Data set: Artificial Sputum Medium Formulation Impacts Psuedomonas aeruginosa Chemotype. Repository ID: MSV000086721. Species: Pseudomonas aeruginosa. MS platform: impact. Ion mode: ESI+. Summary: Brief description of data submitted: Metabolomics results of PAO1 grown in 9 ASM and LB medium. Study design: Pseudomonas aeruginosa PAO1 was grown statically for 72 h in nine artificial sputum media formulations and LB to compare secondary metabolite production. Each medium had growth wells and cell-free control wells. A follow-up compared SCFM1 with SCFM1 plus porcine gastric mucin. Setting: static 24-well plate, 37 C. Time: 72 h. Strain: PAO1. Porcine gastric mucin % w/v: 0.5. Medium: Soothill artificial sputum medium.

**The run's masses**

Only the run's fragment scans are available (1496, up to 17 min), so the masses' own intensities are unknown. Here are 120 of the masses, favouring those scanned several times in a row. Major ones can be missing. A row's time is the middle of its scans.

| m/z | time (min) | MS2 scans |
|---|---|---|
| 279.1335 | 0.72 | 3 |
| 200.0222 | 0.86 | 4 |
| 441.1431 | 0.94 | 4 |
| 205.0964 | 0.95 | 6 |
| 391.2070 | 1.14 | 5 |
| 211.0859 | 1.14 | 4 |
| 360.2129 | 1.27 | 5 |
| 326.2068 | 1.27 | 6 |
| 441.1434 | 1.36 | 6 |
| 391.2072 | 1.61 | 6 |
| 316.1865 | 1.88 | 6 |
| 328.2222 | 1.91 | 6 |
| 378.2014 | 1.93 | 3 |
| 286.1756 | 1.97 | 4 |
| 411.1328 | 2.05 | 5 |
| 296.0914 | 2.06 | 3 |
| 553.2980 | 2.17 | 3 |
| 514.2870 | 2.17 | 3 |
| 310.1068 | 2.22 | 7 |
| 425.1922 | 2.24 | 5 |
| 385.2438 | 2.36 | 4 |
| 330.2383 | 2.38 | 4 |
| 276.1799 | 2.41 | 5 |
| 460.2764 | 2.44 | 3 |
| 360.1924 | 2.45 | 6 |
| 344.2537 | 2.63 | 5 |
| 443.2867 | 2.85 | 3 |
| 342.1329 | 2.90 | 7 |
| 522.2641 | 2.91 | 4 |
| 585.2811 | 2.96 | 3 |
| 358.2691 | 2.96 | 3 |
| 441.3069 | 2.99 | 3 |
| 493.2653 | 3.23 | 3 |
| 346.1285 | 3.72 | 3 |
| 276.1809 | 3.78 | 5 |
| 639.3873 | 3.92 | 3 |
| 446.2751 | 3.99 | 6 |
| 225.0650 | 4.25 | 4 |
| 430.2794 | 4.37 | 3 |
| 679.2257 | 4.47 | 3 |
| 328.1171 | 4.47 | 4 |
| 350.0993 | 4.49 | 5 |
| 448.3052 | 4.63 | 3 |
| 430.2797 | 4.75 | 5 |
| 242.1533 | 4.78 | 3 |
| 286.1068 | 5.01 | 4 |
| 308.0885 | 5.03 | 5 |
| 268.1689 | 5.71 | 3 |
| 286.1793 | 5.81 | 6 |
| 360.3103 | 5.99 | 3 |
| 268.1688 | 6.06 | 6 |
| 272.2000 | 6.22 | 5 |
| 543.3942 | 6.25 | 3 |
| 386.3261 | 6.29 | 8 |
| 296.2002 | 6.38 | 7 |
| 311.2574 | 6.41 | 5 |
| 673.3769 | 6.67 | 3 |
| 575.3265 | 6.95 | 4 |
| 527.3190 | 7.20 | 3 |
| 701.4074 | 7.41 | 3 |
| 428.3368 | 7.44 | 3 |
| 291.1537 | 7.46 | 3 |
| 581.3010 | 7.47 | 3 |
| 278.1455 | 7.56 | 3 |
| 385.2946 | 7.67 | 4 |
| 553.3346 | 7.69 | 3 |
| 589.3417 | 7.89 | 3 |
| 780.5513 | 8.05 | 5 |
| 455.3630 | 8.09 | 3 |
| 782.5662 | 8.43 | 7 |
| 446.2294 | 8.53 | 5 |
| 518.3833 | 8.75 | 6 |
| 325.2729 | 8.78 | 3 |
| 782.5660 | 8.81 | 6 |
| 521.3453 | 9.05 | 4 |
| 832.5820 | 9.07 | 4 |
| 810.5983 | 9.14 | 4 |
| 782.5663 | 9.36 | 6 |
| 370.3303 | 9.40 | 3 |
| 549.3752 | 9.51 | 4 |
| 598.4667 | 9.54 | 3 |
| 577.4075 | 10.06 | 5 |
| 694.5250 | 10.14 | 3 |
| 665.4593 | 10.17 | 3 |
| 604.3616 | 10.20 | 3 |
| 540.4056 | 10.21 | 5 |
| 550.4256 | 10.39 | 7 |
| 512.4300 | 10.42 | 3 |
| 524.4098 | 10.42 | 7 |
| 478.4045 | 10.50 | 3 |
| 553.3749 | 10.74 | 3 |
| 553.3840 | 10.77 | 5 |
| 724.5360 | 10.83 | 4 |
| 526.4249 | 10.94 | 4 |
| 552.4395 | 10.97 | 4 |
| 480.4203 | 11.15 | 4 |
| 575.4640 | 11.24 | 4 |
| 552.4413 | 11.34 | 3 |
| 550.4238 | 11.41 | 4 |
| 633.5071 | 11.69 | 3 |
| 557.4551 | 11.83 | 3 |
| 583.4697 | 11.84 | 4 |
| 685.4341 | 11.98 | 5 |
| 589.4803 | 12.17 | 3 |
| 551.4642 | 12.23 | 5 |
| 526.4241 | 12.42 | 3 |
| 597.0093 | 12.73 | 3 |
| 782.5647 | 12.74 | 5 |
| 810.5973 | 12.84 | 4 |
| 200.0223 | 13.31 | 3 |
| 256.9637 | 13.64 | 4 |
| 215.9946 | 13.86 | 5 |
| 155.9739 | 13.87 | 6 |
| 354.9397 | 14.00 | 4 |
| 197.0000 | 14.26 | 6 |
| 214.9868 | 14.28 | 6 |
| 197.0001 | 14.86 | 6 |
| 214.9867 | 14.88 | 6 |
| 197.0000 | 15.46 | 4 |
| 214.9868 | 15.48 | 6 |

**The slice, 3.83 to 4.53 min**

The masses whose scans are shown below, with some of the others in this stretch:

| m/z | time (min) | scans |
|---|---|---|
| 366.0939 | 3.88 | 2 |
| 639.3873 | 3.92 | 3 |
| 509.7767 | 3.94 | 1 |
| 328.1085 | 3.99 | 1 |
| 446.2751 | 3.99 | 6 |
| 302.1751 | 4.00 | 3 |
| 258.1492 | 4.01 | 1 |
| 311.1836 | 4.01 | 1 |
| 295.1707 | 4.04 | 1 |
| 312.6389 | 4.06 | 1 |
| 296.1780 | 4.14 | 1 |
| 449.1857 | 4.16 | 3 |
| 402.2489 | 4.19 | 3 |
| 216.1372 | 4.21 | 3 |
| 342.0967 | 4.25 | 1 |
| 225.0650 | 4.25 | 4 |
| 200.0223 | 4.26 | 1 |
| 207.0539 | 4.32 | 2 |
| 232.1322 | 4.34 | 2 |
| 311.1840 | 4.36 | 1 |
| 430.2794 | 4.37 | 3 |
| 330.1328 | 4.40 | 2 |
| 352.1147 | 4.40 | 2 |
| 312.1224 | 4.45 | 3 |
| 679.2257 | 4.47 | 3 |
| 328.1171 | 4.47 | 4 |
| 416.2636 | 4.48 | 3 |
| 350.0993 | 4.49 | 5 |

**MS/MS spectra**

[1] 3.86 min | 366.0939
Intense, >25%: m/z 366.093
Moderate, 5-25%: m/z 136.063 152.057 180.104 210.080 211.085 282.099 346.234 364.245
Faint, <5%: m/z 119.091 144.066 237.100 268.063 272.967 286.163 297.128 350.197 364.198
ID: Small ions: 144.066 C6H10NO3+. Formula: undetermined. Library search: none.

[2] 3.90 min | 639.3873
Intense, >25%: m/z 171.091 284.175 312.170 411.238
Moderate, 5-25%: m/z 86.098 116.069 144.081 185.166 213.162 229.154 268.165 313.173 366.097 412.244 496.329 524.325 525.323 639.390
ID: Small ions: 171.091 C11H11N2+, 144.081 C10H10N+. Formula: undetermined. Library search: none.

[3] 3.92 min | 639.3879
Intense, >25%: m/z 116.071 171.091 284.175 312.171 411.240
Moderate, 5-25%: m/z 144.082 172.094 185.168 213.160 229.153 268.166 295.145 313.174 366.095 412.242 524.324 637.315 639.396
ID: Small ions: 171.091 C11H11N2+, 116.071 C5H10NO2+. Formula: undetermined. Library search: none.

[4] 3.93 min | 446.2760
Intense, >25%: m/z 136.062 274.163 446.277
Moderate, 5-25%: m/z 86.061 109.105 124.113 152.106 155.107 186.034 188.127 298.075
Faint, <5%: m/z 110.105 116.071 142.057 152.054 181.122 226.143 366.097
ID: Small ions: 155.107 C9H15O2+, 116.071 C5H10NO2+, 86.061 C4H8NO+. Formula: undetermined. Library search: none.

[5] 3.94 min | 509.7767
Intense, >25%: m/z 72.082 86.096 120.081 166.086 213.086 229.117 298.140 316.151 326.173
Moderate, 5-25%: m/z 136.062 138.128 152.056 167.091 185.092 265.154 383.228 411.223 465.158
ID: Small ions: 138.128 C9H16N+, 120.081 C8H10N+, 86.096 C5H12N+. Formula: undetermined. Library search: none.

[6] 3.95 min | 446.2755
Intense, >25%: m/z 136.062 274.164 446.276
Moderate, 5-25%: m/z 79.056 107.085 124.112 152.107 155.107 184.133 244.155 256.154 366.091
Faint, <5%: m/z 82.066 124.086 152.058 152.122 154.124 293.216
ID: Small ions: 152.107 C9H14NO+, 124.112 C8H14N+, 124.086 C6H10N3+, 107.085 C8H11+. Formula: undetermined. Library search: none.

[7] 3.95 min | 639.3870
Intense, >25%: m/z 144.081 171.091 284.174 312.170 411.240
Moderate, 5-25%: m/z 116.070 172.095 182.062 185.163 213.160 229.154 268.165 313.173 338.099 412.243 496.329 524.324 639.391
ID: Small ions: 171.091 C11H11N2+, 144.081 C10H10N+, 116.070 C5H10NO2+. Formula: undetermined. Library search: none.

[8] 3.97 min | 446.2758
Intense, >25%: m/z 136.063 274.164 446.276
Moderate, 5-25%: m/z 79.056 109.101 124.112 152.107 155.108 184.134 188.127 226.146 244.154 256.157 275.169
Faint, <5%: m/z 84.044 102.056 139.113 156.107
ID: Small ions: 152.107 C9H14NO+, 124.112 C8H14N+, 109.101 C8H13+, 84.044 C4H6NO+. Formula: undetermined. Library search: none.

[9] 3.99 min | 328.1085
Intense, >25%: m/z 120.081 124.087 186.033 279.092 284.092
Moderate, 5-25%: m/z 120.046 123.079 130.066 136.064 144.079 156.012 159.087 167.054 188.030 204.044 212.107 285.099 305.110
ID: Small ions: 120.081 C8H10N+. Formula: undetermined. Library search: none.

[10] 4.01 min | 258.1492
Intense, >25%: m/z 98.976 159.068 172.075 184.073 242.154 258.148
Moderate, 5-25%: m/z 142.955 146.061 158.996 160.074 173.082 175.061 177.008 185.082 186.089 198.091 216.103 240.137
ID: Tentative composition C16H20NO2+.

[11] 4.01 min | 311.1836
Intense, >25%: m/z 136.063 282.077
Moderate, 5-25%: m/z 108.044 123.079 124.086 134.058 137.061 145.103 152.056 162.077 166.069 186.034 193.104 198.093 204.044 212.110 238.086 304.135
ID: Small ions: 124.086 C6H10N3+. Formula: undetermined. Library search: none.

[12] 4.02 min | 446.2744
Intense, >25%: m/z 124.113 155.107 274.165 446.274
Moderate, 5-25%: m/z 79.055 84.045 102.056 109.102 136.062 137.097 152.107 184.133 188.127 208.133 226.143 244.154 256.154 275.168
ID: Small ions: 155.107 C9H15O2+, 137.097 C9H13O+, 124.113 C8H14N+, 109.102 C8H13+, 79.055 C6H7+. Formula candidates: C22H40NO8+ 0.42. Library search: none.

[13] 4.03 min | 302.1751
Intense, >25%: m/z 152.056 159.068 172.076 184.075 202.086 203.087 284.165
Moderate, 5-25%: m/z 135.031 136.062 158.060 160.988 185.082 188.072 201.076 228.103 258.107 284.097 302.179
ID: Ion C18H24NO3+, likely [M+H]+ of C18H23NO3; structure open. (p = 0.70).
Possible structures for C18H23NO3 [M+H]+ (probability):
- COC1(CC=C(C)C)c2nc3occc3c(C)c2CCC1O, p=19%
- none of these, p=81%
Annotated peaks:
- 135.031 C7H5NO2+•
- 158.060 C10H8NO+ (loss of C8H16O2)
- 159.068 C10H9NO+•
- 184.075 C12H10NO+ (loss of C6H14O2)
- 185.082 C12H11NO+•
- 202.086 C12H12NO2+ (loss of C6H12O)
- 284.165 C18H22NO2+ (loss of H2O)

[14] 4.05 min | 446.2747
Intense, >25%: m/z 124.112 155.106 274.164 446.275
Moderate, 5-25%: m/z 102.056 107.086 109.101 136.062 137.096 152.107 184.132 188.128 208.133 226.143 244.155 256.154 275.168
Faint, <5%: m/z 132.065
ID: Small ions: 152.107 C9H14NO+, 137.096 C9H13O+, 124.112 C8H14N+, 109.101 C8H13+, 107.086 C8H11+, 102.056 C4H8NO2+. Formula: undetermined. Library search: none.

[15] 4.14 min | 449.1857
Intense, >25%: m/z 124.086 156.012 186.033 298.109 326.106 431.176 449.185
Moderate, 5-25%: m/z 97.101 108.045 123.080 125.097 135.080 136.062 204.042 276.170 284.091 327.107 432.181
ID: Ion C21H29N4O5S+, likely [M+H]+ of C21H28N4O5S; structure open. (p = 0.93).
Possible structures for C21H28N4O5S [M+H]+ (probability):
- Cc1cc(C)nc(NS(=O)(=O)c2ccc(NC(=O)CCCCCCCC(=O)O)cc2)n1 (in silico), p=20%
- none of these, p=80%
Annotated peaks:
- 97.101 C7H13+
- 108.045 C6H6NO+
- 123.080 C8H11O+
- 124.086 C6H10N3+
- 125.097 C8H13O+
- 135.080 C9H11O+
- 156.012 C6H6NO2S+
- 276.170 C15H22N3O2+ (loss of C6H7NO3S)
- 284.091 C16H14NO4+ (loss of C5H15N3OS)
- 298.109 C14H20NO4S+ (loss of C7H9N3O)
- 326.106 C15H20NO5S+ (loss of C6H9N3)
- 449.185 precursor

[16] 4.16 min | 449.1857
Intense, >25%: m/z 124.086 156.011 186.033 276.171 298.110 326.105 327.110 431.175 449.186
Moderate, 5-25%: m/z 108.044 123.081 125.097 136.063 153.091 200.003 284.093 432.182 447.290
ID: Ion C21H29N4O5S+, likely [M+H]+ of C21H28N4O5S; structure open. (p = 0.93). Class: Benzene and substituted derivatives.
Possible structures for C21H28N4O5S [M+H]+ (probability):
- Cc1cc(C)nc(NS(=O)(=O)c2ccc(NC(=O)CCCCCCCC(=O)O)cc2)n1 (in silico), p=20%
- none of these, p=80%
Annotated peaks:
- 108.044 C6H6NO+
- 123.081 C8H11O+
- 124.086 C6H10N3+
- 136.063 C7H8N2O+•
- 153.091 C9H13O2+
- 156.011 C6H6NO2S+
- 276.171 C15H22N3O2+ (loss of C6H7NO3S)
- 284.093 C13H18NO4S+ (loss of C8H11N3O)
- 298.110 C14H20NO4S+ (loss of C7H9N3O)
- 326.105 C15H20NO5S+ (loss of C6H9N3)
- 431.175 C21H27N4O4S+ (loss of H2O)
- 432.182 C21H28N4O4S+•
- 449.186 precursor

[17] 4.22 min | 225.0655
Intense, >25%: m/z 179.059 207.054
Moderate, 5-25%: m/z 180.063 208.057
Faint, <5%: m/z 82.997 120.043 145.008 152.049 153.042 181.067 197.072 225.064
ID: Putatively phenazine-1-carboxylic acid (C13H8N2O2, [M+H]+): O=C(O)c1cccc2nc3ccccc3nc12.
Annotated peaks:
- 152.049 C11H6N+ (loss of C2H3NO2)
- 179.059 C12H7N2+ (loss of CH2O2)
- 207.054 C13H7N2O+ (loss of H2O)
- 225.064 precursor

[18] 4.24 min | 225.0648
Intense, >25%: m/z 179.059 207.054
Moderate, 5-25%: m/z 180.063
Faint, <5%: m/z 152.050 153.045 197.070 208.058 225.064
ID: phenazine-1-carboxylic acid, C13H8N2O2, [M+H]+, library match (level 2). SMILES O=C(O)c1cccc2nc3ccccc3nc12.
Annotated peaks:
- 152.050 C11H6N+ (loss of C2H3NO2)
- 179.059 C12H7N2+ (loss of CH2O2)
- 197.070 C12H9N2O+ (loss of CO)
- 207.054 C13H7N2O+ (loss of H2O)
- 225.064 precursor

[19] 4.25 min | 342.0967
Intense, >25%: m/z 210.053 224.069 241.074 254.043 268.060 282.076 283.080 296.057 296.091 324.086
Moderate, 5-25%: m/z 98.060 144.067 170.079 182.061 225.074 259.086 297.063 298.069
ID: Ion C18H16NO6+, likely [M+H]+ of C18H15NO6; structure open. (p = 0.86).
Annotated peaks:
- 98.060 C5H8NO+
- 210.053 C13H8NO2+ (loss of C5H8O4)
- 224.069 C14H10NO2+ (loss of C4H6O4)
- 254.043 C14H8NO4+ (loss of C4H8O2)
- 268.060 C15H10NO4+ (loss of C3H6O2)
- 282.076 C16H12NO4+ (loss of C2H4O2)
- 296.091 C17H14NO4+ (loss of CH2O2)
- 297.063 C16H11NO5+•
- 298.069 C16H12NO5+ (loss of C2H4O)
- 324.086 C18H14NO5+ (loss of H2O)

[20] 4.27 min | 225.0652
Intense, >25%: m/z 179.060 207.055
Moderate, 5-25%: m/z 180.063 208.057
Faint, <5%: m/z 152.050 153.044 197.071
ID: Putatively phenazine-1-carboxylic acid (C13H8N2O2, [M+H]+): O=C(O)c1cccc2nc3ccccc3nc12. (Organoheterocyclic compounds > Diazanaphthalenes).
Annotated peaks:
- 152.050 C11H6N+ (loss of C2H3NO2)
- 179.060 C12H7N2+ (loss of CH2O2)
- 197.071 C12H9N2O+ (loss of CO)
- 207.055 C13H7N2O+ (loss of H2O)

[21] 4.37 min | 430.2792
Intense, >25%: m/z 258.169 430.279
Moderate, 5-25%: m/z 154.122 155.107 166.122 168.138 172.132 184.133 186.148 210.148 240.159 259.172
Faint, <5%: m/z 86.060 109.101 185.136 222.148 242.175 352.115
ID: Formula candidates: C22H40NO7+ 0.58. Assuming C22H40NO7+: assigned ions: 258.169 C13H24NO4+, 240.159 C13H22NO3+, 222.148 C13H20NO2+, 210.148 C12H20NO2+, 186.148 C10H20NO2+, 184.133 C10H18NO2+, 168.138 C10H18NO+, 166.122 C10H16NO+, 155.107 C9H15O2+, 154.122 C9H16NO+. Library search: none.

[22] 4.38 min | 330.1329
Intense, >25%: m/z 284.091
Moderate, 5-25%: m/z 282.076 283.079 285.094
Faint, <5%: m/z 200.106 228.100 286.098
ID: Ion C18H20NO5+, likely [M+H]+ of C18H19NO5; structure open. (p = 0.96).
Annotated peaks:
- 228.100 C14H14NO2+ (loss of C4H6O3)
- 282.076 C16H12NO4+
- 284.091 C16H14NO4+ (loss of C2H6O)

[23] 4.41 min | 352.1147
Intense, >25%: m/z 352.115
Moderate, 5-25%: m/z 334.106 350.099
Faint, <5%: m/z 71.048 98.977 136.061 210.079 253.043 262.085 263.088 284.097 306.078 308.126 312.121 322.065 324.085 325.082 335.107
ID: Elutes with scan 22, and the two masses fit one molecule, C18H19NO5, as [M+H]+ there and [M+Na]+ here. Going by this scan only: Tentative composition C20H18NO5+. This scan alone may not settle the call. (p = 0.55).
Annotated peaks:
- 71.048 C4H7O+
- 136.061 C4H10NO4+
- 262.085 C17H12NO2+ (loss of C3H6O3)
- 308.126 C19H18NO3+ (loss of CO2)
- 324.085 C18H14NO5+ (loss of C2H4)
- 334.106 C20H16NO4+ (loss of H2O)
- 352.115 precursor

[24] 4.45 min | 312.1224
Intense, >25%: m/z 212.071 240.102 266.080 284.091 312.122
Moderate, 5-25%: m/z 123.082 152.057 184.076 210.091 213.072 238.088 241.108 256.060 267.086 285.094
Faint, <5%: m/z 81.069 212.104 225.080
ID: The ion is C18H18NO4+. (p = 1.00).
Annotated peaks:
- 81.069 C6H9+
- 184.076 C12H10NO+ (loss of C6H8O3)
- 210.091 C14H12NO+ (loss of C4H6O3)
- 212.071 C13H10NO2+ (loss of C5H8O2)
- 240.102 C15H14NO2+ (loss of C3H4O2)
- 256.060 C14H10NO4+ (loss of C4H8)
- 266.080 C16H12NO3+ (loss of C2H6O)
- 284.091 C16H14NO4+ (loss of C2H4)
- 312.122 precursor

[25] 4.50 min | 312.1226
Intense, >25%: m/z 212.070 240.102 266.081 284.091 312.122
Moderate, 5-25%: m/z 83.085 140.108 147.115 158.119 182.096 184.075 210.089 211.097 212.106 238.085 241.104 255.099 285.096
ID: Ion C18H18NO4+, likely [M+H]+ of C18H17NO4; structure open. (p = 0.82).
Possible structures for C18H17NO4 [M+H]+ (probability):
- CCOC(=O)c1oc2c(c1C)c(=O)n1c3c(cccc23)CCC1 (in silico), p=10%
- none of these, p=90%
Annotated peaks:
- 83.085 C6H11+
- 182.096 C13H12N+ (loss of C5H6O4)
- 210.089 C11H14O4+•
- 212.070 C13H10NO2+ (loss of C5H8O2)
- 212.106 C14H14NO+ (loss of C4H4O3)
- 238.085 C15H12NO2+ (loss of C3H6O2)
- 240.102 C15H14NO2+ (loss of C3H4O2)
- 266.081 C16H12NO3+ (loss of C2H6O)
- 284.091 C16H14NO4+ (loss of C2H4)
- 312.122 precursor

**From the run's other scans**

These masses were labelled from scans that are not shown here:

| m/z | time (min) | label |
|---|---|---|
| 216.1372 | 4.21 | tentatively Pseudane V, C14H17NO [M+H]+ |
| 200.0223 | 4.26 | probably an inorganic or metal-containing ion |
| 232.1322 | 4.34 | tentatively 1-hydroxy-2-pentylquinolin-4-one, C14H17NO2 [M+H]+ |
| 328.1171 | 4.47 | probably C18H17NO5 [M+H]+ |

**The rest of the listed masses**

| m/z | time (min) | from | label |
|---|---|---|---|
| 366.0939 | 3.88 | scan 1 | not assigned |
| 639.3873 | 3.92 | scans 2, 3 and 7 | not assigned |
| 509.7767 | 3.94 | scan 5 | not assigned |
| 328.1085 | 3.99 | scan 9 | not assigned |
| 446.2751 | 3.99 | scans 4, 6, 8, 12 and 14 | not assigned |
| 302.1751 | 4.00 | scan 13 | probably C18H23NO3 [M+H]+ |
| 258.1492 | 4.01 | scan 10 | tentatively C16H20NO2+ |
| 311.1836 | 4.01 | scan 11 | not assigned |
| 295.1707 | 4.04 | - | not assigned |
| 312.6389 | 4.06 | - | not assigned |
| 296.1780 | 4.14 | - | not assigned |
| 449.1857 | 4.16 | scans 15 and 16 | probably C21H28N4O5S [M+H]+ |
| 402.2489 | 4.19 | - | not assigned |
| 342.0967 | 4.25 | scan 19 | probably C18H15NO6 [M+H]+ |
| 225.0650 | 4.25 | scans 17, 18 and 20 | putatively phenazine-1-carboxylic acid, C13H8N2O2 [M+H]+ |
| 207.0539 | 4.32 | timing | probably [M+H-H2O]+ of the molecule that gives 225.0650 (putatively phenazine-1-carboxylic acid) |
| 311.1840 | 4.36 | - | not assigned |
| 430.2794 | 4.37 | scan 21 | not assigned |
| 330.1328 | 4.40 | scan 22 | probably C18H19NO5 [M+H]+ |
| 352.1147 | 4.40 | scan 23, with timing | tentatively C20H18NO5+, though it may just be [M+Na]+ of the molecule that gives 330.1328 (C18H19NO5) |
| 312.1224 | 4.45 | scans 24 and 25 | probably C18H17NO4 [M+H]+ |
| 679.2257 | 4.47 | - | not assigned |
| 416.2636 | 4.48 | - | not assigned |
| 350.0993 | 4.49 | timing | probably [M+Na]+ of the molecule that gives 328.1171 (C18H17NO5) |

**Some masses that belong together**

- At 4.25 min, 2 masses probably come from one molecule, putatively phenazine-1-carboxylic acid (C13H8N2O2): 225.0650 [M+H]+ and 207.0539 [M+H-H2O]+.
- At 4.47 min, 2 masses probably come from one molecule, C18H17NO5: 328.1171 [M+H]+ and 350.0993 [M+Na]+.